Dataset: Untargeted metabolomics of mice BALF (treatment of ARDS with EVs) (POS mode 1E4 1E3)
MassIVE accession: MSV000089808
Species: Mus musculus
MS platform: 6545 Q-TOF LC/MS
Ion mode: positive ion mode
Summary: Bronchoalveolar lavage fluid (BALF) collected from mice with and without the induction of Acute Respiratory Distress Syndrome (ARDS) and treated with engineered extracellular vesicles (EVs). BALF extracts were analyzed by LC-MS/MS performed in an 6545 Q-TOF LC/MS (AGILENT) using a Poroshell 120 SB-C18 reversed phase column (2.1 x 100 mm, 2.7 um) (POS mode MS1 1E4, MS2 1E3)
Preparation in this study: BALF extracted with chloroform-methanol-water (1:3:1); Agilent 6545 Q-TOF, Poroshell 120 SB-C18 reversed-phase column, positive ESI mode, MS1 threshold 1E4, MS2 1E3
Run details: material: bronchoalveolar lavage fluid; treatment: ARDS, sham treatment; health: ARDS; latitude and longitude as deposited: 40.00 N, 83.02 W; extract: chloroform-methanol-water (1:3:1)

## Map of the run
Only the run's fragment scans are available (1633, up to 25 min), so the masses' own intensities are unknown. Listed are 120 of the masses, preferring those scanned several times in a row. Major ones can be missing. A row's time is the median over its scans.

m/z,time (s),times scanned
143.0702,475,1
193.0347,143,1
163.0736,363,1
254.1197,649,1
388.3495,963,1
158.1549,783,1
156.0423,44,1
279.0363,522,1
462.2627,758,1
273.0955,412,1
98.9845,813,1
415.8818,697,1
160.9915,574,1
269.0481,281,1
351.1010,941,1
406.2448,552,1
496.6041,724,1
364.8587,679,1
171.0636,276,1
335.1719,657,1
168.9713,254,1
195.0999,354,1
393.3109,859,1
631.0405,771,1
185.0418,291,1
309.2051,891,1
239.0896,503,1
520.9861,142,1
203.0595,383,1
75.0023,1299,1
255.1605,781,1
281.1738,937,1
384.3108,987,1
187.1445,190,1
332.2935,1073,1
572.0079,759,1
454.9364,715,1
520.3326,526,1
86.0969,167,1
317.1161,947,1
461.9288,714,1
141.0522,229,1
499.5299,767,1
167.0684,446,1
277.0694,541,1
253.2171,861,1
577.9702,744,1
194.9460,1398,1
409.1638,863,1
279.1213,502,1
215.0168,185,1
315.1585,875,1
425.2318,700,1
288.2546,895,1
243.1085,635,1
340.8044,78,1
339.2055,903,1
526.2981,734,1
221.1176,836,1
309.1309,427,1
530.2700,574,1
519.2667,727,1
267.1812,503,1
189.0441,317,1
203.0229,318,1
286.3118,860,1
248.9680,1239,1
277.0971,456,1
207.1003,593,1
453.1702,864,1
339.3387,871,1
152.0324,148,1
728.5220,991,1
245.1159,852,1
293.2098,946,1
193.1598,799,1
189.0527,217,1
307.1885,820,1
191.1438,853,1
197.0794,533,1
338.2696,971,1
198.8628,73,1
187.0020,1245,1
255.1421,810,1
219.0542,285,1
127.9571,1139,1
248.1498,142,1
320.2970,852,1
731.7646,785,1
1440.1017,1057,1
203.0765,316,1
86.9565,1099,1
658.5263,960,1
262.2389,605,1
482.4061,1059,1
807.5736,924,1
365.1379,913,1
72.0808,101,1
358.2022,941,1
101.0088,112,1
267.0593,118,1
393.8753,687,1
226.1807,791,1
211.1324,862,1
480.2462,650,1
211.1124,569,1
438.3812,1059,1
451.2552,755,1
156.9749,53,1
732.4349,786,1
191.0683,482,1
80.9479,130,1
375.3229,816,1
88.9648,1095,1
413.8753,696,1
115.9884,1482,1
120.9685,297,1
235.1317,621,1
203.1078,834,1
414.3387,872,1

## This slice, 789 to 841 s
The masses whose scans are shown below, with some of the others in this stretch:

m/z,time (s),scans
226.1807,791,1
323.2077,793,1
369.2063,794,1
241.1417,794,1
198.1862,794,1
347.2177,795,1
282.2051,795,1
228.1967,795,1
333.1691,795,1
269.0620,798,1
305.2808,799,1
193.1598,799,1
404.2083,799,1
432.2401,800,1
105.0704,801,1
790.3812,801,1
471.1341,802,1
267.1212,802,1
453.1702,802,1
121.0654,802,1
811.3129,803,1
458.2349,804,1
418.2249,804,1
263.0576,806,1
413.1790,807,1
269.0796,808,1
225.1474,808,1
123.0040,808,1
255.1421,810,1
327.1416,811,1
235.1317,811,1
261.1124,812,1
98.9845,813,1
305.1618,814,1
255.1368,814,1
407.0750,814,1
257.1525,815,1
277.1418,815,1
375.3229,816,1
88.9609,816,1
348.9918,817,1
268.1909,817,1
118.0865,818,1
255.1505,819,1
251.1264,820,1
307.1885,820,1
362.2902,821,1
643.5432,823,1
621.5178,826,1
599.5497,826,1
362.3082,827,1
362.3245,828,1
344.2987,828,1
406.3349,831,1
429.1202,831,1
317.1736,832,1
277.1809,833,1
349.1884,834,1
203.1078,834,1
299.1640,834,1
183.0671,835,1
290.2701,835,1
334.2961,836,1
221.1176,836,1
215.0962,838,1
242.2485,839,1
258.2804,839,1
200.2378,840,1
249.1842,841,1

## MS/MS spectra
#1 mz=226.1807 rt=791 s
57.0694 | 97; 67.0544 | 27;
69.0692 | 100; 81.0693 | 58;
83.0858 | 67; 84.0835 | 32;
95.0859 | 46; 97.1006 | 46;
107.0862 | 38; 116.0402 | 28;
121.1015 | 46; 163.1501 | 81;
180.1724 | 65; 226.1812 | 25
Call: Ion formula C13H24NO2+; adduct and structure open. Estimated probability 0.99.
Peak formulas, by exact mass: 57.0694 C4H9+ loss of C9H15NO2; 67.0544 C5H7+ loss of C8H17NO2; 69.0692 C5H9+ loss of C8H15NO2; 81.0693 C6H9+ loss of C7H15NO2; 83.0858 C6H11+ loss of C7H13NO2; 95.0859 C7H11+ loss of C6H13NO2; 97.1006 C7H13+ loss of C6H11NO2; 107.0862 C8H11+ loss of C5H13NO2; 121.1015 C9H13+ loss of C4H11NO2; 226.1812 C13H24NO2+ (precursor)

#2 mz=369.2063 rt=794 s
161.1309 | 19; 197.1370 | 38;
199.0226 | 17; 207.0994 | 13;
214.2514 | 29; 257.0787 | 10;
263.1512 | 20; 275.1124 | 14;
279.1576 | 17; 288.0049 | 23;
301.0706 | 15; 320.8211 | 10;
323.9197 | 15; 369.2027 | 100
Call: Best ion formula, uncertain: C21H30NaO4+. This ion alone may not settle the call.

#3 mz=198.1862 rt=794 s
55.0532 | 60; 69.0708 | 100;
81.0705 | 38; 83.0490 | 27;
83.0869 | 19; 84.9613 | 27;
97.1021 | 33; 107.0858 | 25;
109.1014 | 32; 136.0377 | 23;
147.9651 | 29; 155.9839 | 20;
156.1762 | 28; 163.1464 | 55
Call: Ion formula C12H24NO+; adduct and structure open. Estimated probability 0.98.
Peak formulas, by exact mass: 55.0532 C4H7+ loss of C8H17NO; 69.0708 C5H9+ loss of C7H15NO; 81.0705 C6H9+ loss of C6H15NO; 83.0490 C5H7O+ loss of C7H17N; 97.1021 C7H13+ loss of C5H11NO; 107.0858 C8H11+; 109.1014 C8H13+ loss of C4H11NO

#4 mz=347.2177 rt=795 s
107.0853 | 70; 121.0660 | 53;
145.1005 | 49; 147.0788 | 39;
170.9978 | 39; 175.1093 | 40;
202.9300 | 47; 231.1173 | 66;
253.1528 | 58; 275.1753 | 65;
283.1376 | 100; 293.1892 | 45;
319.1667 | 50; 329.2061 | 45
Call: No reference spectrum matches. No formula scored well. Losses from the precursor: H2O to 329.2061.

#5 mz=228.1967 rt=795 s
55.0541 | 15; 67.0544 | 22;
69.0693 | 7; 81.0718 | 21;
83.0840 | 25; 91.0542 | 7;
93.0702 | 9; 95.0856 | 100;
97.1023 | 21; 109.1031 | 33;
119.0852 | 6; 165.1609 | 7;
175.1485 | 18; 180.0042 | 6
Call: Ion formula C13H26NO2+; adduct and structure open. Estimated probability 1.00.
Peak formulas, by exact mass: 55.0541 C4H7+ loss of C9H19NO2; 67.0544 C5H7+ loss of C8H19NO2; 69.0693 C5H9+ loss of C8H17NO2; 91.0542 C7H7+; 93.0702 C7H9+; 95.0856 C7H11+ loss of C6H15NO2; 119.0852 C9H11+; 175.1485 C13H19+ loss of 2 H2O + NH3

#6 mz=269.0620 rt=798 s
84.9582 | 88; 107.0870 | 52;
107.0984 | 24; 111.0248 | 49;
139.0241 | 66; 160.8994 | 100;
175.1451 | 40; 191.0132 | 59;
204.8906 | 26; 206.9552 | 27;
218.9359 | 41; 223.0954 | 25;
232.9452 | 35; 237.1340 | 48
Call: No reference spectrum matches. No formula scored well. Losses from the precursor: C6H6 to 191.0132.

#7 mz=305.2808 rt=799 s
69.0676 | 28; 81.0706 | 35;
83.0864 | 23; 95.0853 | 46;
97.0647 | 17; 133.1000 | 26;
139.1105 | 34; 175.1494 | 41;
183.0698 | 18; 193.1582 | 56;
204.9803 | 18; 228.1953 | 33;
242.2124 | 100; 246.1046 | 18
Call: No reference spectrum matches. Tentative formulas, best first: C16H37N2O3+, score 0.12.

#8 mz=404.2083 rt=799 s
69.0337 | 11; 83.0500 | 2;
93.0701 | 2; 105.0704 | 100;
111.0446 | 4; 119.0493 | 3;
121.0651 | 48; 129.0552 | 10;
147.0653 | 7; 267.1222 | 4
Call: Likely formula C22H26O6 ([M+NH4]+, ion C22H30NO6+). Estimated probability 0.98.
Ranked candidates for C22H26O6 [M+NH4]+: Cc1ccc(C2OC3COC(c4ccc(C)cc4)OC3C(C(O)CO)O2)cc1, p=0.31; Cc1ccc(C2OCC(C(O)C(O)C3COC(c4ccc(C)cc4)O3)O2)cc1, p=0.09; Cc1ccccc1C1OC2COC(c3ccccc3C)OC2C(C(O)CO)O1, p=0.04; Cc1ccc(C2OCC(C3OC(c4ccc(C)cc4)OC3C(O)CO)O2)cc1, p=0.03; other, p=0.53
Peak formulas, by exact mass: 69.0337 C4H5O+; 105.0704 C8H9+; 111.0446 C6H7O2+; 121.0651 C8H9O+; 129.0552 C6H9O3+; 147.0653 C6H11O4+

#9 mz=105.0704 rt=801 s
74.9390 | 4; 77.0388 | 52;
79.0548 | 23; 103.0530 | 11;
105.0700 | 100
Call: Ion formula C8H9+; adduct and structure open. Estimated probability 1.00.
Peak formulas, by exact mass: 77.0388 C6H5+ loss of C2H4; 79.0548 C6H7+ loss of C2H2; 105.0700 C8H9+ (precursor)

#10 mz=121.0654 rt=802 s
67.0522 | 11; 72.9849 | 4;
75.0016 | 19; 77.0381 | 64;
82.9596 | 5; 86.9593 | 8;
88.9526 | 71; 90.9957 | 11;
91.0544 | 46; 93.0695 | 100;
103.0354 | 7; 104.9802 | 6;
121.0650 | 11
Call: Best ion formula, uncertain: C8H9O+. This scan alone may not settle the call. Estimated probability 0.79.
Peak formulas, by exact mass: 77.0381 C6H5+ loss of C2H4O; 91.0544 C7H7+ loss of CH2O; 93.0695 C7H9+ loss of CO; 121.0650 C8H9O+ (precursor)

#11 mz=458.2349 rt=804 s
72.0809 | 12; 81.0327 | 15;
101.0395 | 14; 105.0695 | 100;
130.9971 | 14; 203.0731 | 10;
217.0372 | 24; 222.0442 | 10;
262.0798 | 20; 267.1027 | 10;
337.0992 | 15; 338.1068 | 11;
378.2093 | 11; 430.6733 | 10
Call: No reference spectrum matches. No formula scored well.

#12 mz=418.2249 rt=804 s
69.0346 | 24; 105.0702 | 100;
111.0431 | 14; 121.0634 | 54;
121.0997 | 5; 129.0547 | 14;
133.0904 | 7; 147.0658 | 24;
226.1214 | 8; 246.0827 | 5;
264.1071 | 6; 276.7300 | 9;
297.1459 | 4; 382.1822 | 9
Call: Best ion formula, uncertain: C23H32NO6+. Estimated probability 0.73.
Ranked candidates for C23H28O6 [M+NH4]+: Cc1ccc(C2OC(C(O)CO)C3OC(c4ccc(C)cc4)OC(C)C3O2)cc1 (in silico), p=0.08; Cc1ccc(C2COC3COC(c4ccc(C)cc4)OC3C(C(O)CO)O2)cc1, p=0.04; Cc1ccc(C2OC3COC(c4ccc(C)c(C)c4)OC3C(C(O)CO)O2)cc1, p=0.04; other, p=0.84
Peak formulas, by exact mass: 69.0346 C4H5O+; 105.0702 C8H9+; 111.0431 C6H7O2+; 129.0547 C6H9O3+; 147.0658 C6H11O4+; 226.1214 C15H16NO+ loss of C8H16O5

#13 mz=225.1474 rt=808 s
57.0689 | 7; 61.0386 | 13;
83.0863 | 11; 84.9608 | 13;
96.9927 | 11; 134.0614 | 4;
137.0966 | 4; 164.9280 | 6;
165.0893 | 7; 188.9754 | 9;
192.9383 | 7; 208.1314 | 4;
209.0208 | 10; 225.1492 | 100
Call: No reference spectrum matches. No formula scored well.

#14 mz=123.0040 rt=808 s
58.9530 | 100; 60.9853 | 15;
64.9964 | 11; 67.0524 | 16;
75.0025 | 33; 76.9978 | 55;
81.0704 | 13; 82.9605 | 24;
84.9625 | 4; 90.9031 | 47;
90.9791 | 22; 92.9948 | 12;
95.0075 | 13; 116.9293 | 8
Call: Likely inorganic or metal-containing ion. This scan alone may not settle the call. Estimated probability 0.71.

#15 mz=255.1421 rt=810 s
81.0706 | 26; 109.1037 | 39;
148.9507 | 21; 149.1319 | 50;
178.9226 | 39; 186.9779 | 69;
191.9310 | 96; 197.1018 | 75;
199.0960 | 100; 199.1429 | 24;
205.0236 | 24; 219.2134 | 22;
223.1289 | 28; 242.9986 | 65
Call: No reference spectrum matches. No formula scored well.

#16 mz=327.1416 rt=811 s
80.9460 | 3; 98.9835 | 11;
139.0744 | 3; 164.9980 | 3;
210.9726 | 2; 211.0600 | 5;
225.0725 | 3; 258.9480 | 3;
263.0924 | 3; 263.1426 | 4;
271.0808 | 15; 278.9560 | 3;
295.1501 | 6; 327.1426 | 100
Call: Ion formula C14H24NaO7+; adduct and structure open. This ion alone may not settle the call.

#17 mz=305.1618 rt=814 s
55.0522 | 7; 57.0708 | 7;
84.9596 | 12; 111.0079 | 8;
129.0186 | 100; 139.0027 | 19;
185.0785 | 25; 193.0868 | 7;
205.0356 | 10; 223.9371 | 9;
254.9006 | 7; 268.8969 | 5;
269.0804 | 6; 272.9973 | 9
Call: Best ion formula, uncertain: C14H25O7+. This scan alone may not settle the call. Estimated probability 0.57.
Ranked candidates for C14H24O7 [M+H]+: 5-butoxy-3-butoxycarbonyl-3-hydroxy-5-oxopentanoic acid, CCCCOC(=O)CC(O)(CC(=O)O)C(=O)OCCCC, p=0.19; 1,3-Dibutyl citrate, CCCCOC(=O)CC(O)(CC(=O)OCCCC)C(=O)O, p=0.12; other, p=0.69
Peak formulas, by exact mass: 57.0708 C4H9+; 111.0079 C5H3O3+; 129.0186 C5H5O4+ loss of C9H20O3; 193.0868 C11H13O3+; 205.0356 C7H9O7+ loss of C7H16

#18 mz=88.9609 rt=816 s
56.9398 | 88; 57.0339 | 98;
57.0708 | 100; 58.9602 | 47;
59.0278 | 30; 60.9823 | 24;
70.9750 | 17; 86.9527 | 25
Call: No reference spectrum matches. No formula scored well.

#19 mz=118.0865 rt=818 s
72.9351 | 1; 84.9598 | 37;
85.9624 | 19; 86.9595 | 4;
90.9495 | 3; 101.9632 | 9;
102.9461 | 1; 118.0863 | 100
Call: Likely inorganic or metal-containing ion. Estimated probability 0.80.

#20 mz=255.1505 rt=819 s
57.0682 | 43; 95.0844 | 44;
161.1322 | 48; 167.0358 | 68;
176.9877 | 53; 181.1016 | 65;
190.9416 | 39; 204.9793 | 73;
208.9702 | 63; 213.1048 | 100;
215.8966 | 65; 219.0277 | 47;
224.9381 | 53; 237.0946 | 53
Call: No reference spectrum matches. No formula scored well.

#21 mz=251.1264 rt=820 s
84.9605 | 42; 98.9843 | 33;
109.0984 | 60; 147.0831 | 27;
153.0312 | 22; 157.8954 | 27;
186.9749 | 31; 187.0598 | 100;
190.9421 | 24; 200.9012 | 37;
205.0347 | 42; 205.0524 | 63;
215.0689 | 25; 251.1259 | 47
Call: Best ion formula, uncertain: C14H19O4+. This spectrum alone may not be enough to confirm it. Some main peaks are unassigned, so the spectrum may be mixed.

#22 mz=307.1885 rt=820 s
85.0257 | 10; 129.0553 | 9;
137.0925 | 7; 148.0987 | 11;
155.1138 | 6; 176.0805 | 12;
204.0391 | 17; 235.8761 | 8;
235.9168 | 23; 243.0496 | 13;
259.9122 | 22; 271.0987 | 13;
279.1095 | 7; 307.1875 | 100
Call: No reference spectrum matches. No formula scored well.

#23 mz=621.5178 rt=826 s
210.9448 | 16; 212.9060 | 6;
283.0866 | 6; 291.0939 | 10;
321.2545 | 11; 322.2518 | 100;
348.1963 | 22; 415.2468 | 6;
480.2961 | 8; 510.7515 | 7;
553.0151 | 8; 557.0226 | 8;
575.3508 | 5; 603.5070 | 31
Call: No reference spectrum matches. No formula scored well. Losses from the precursor: H2O to 603.5070.

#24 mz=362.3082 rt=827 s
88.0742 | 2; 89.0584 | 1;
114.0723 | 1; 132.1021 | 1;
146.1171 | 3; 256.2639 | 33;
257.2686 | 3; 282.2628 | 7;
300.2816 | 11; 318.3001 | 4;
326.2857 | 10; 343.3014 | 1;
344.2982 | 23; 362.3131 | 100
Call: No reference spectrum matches. No formula scored well. Losses from the precursor: H2O to 344.2982, 2 H2O to 326.2857.

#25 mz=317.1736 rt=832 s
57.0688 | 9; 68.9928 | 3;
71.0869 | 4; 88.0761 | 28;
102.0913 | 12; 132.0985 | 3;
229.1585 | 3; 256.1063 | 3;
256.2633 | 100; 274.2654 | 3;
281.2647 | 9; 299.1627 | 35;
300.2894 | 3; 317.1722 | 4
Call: Best ion formula, uncertain: C17H26NaO4+. This ion alone may not settle the call. Some main peaks are unassigned, so the spectrum may be mixed.

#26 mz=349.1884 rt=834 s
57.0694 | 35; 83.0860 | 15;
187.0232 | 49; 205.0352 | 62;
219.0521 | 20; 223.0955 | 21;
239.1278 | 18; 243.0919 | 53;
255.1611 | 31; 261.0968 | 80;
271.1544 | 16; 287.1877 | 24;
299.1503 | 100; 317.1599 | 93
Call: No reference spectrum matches. Tentative formulas, best first: C17H25N4O4+, score 0.16. Losses from the precursor: CH4O to 317.1599.

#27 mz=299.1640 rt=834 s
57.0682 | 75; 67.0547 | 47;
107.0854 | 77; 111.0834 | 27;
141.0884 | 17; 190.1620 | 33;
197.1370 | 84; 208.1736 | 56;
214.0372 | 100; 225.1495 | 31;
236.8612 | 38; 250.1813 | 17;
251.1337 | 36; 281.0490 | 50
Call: Best ion formula, uncertain: C17H24NaO3+. This ion alone may not settle the call. Some main peaks are unassigned, so the spectrum may be mixed.

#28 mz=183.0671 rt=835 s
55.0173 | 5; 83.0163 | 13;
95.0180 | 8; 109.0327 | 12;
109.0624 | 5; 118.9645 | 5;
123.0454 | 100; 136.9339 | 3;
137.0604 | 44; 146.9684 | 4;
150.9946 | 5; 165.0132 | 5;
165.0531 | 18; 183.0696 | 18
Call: Ion formula C9H11O4+; adduct and structure open. This scan alone may not settle the call.

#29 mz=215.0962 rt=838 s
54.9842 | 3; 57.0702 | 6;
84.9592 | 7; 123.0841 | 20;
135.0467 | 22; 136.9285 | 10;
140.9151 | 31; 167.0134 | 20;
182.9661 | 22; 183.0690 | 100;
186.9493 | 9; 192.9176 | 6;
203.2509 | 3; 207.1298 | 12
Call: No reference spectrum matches. No formula scored well. Losses from the precursor: CH4O to 183.0690.

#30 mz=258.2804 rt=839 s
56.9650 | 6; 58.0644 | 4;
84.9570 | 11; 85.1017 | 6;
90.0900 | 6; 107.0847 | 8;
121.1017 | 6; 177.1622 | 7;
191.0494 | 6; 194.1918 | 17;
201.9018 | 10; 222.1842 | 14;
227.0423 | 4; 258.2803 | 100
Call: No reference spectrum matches. No formula scored well.

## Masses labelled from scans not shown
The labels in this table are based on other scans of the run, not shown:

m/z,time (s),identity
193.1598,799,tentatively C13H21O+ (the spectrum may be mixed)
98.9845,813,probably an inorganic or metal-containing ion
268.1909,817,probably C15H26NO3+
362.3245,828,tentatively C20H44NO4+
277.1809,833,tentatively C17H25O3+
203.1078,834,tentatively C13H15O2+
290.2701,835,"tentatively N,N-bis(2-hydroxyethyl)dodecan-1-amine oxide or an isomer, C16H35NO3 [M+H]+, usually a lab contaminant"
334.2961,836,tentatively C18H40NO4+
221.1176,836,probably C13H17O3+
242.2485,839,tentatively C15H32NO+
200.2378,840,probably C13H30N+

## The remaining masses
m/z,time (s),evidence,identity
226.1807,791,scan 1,C13H24NO2+
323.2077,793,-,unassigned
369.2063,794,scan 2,tentatively C21H30NaO4+
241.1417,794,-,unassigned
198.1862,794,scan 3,C12H24NO+
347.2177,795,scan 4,unassigned
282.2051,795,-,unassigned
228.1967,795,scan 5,C13H26NO2+
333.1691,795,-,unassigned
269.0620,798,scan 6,unassigned
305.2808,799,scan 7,unassigned
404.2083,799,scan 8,probably C22H26O6 [M+NH4]+
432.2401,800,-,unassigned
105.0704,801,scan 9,C8H9+
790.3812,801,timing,probably [2M+NH4]+ of the molecule that gives 404.2083 (C22H26O6)
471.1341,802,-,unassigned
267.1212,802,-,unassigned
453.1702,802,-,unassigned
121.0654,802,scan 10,tentatively C8H9O+
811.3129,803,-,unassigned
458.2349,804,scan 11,unassigned
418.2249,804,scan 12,tentatively C23H32NO6+
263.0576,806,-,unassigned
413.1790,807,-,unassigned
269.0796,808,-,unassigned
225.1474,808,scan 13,unassigned
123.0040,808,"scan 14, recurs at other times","probably an inorganic or metal-containing ion (perhaps background, or a peak's tail)"
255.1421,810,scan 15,unassigned
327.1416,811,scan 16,probably C14H24NaO7+
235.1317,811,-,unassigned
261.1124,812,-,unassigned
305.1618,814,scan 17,tentatively C14H25O7+
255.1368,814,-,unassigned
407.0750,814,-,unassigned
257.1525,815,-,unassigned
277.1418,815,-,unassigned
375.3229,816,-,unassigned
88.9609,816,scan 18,unassigned
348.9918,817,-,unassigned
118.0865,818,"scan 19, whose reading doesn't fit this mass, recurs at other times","unassigned (perhaps background, or a peak's tail)"
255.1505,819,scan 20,unassigned
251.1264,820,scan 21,tentatively C14H19O4+ (the spectrum may be mixed)
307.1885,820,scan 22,unassigned
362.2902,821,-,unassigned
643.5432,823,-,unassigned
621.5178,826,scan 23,unassigned
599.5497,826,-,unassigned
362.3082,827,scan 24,unassigned
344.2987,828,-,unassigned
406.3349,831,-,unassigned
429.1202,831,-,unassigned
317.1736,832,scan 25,tentatively C17H26NaO4+ (the spectrum may be mixed)
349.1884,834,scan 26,unassigned
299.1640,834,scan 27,tentatively C17H24NaO3+ (the spectrum may be mixed)
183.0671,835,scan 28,probably C9H11O4+
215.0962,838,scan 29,unassigned
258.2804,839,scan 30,unassigned
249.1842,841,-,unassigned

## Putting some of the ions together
- At 799 s, 2 masses probably come from one molecule, C22H26O6: 404.2083 [M+NH4]+ and 790.3812 [2M+NH4]+.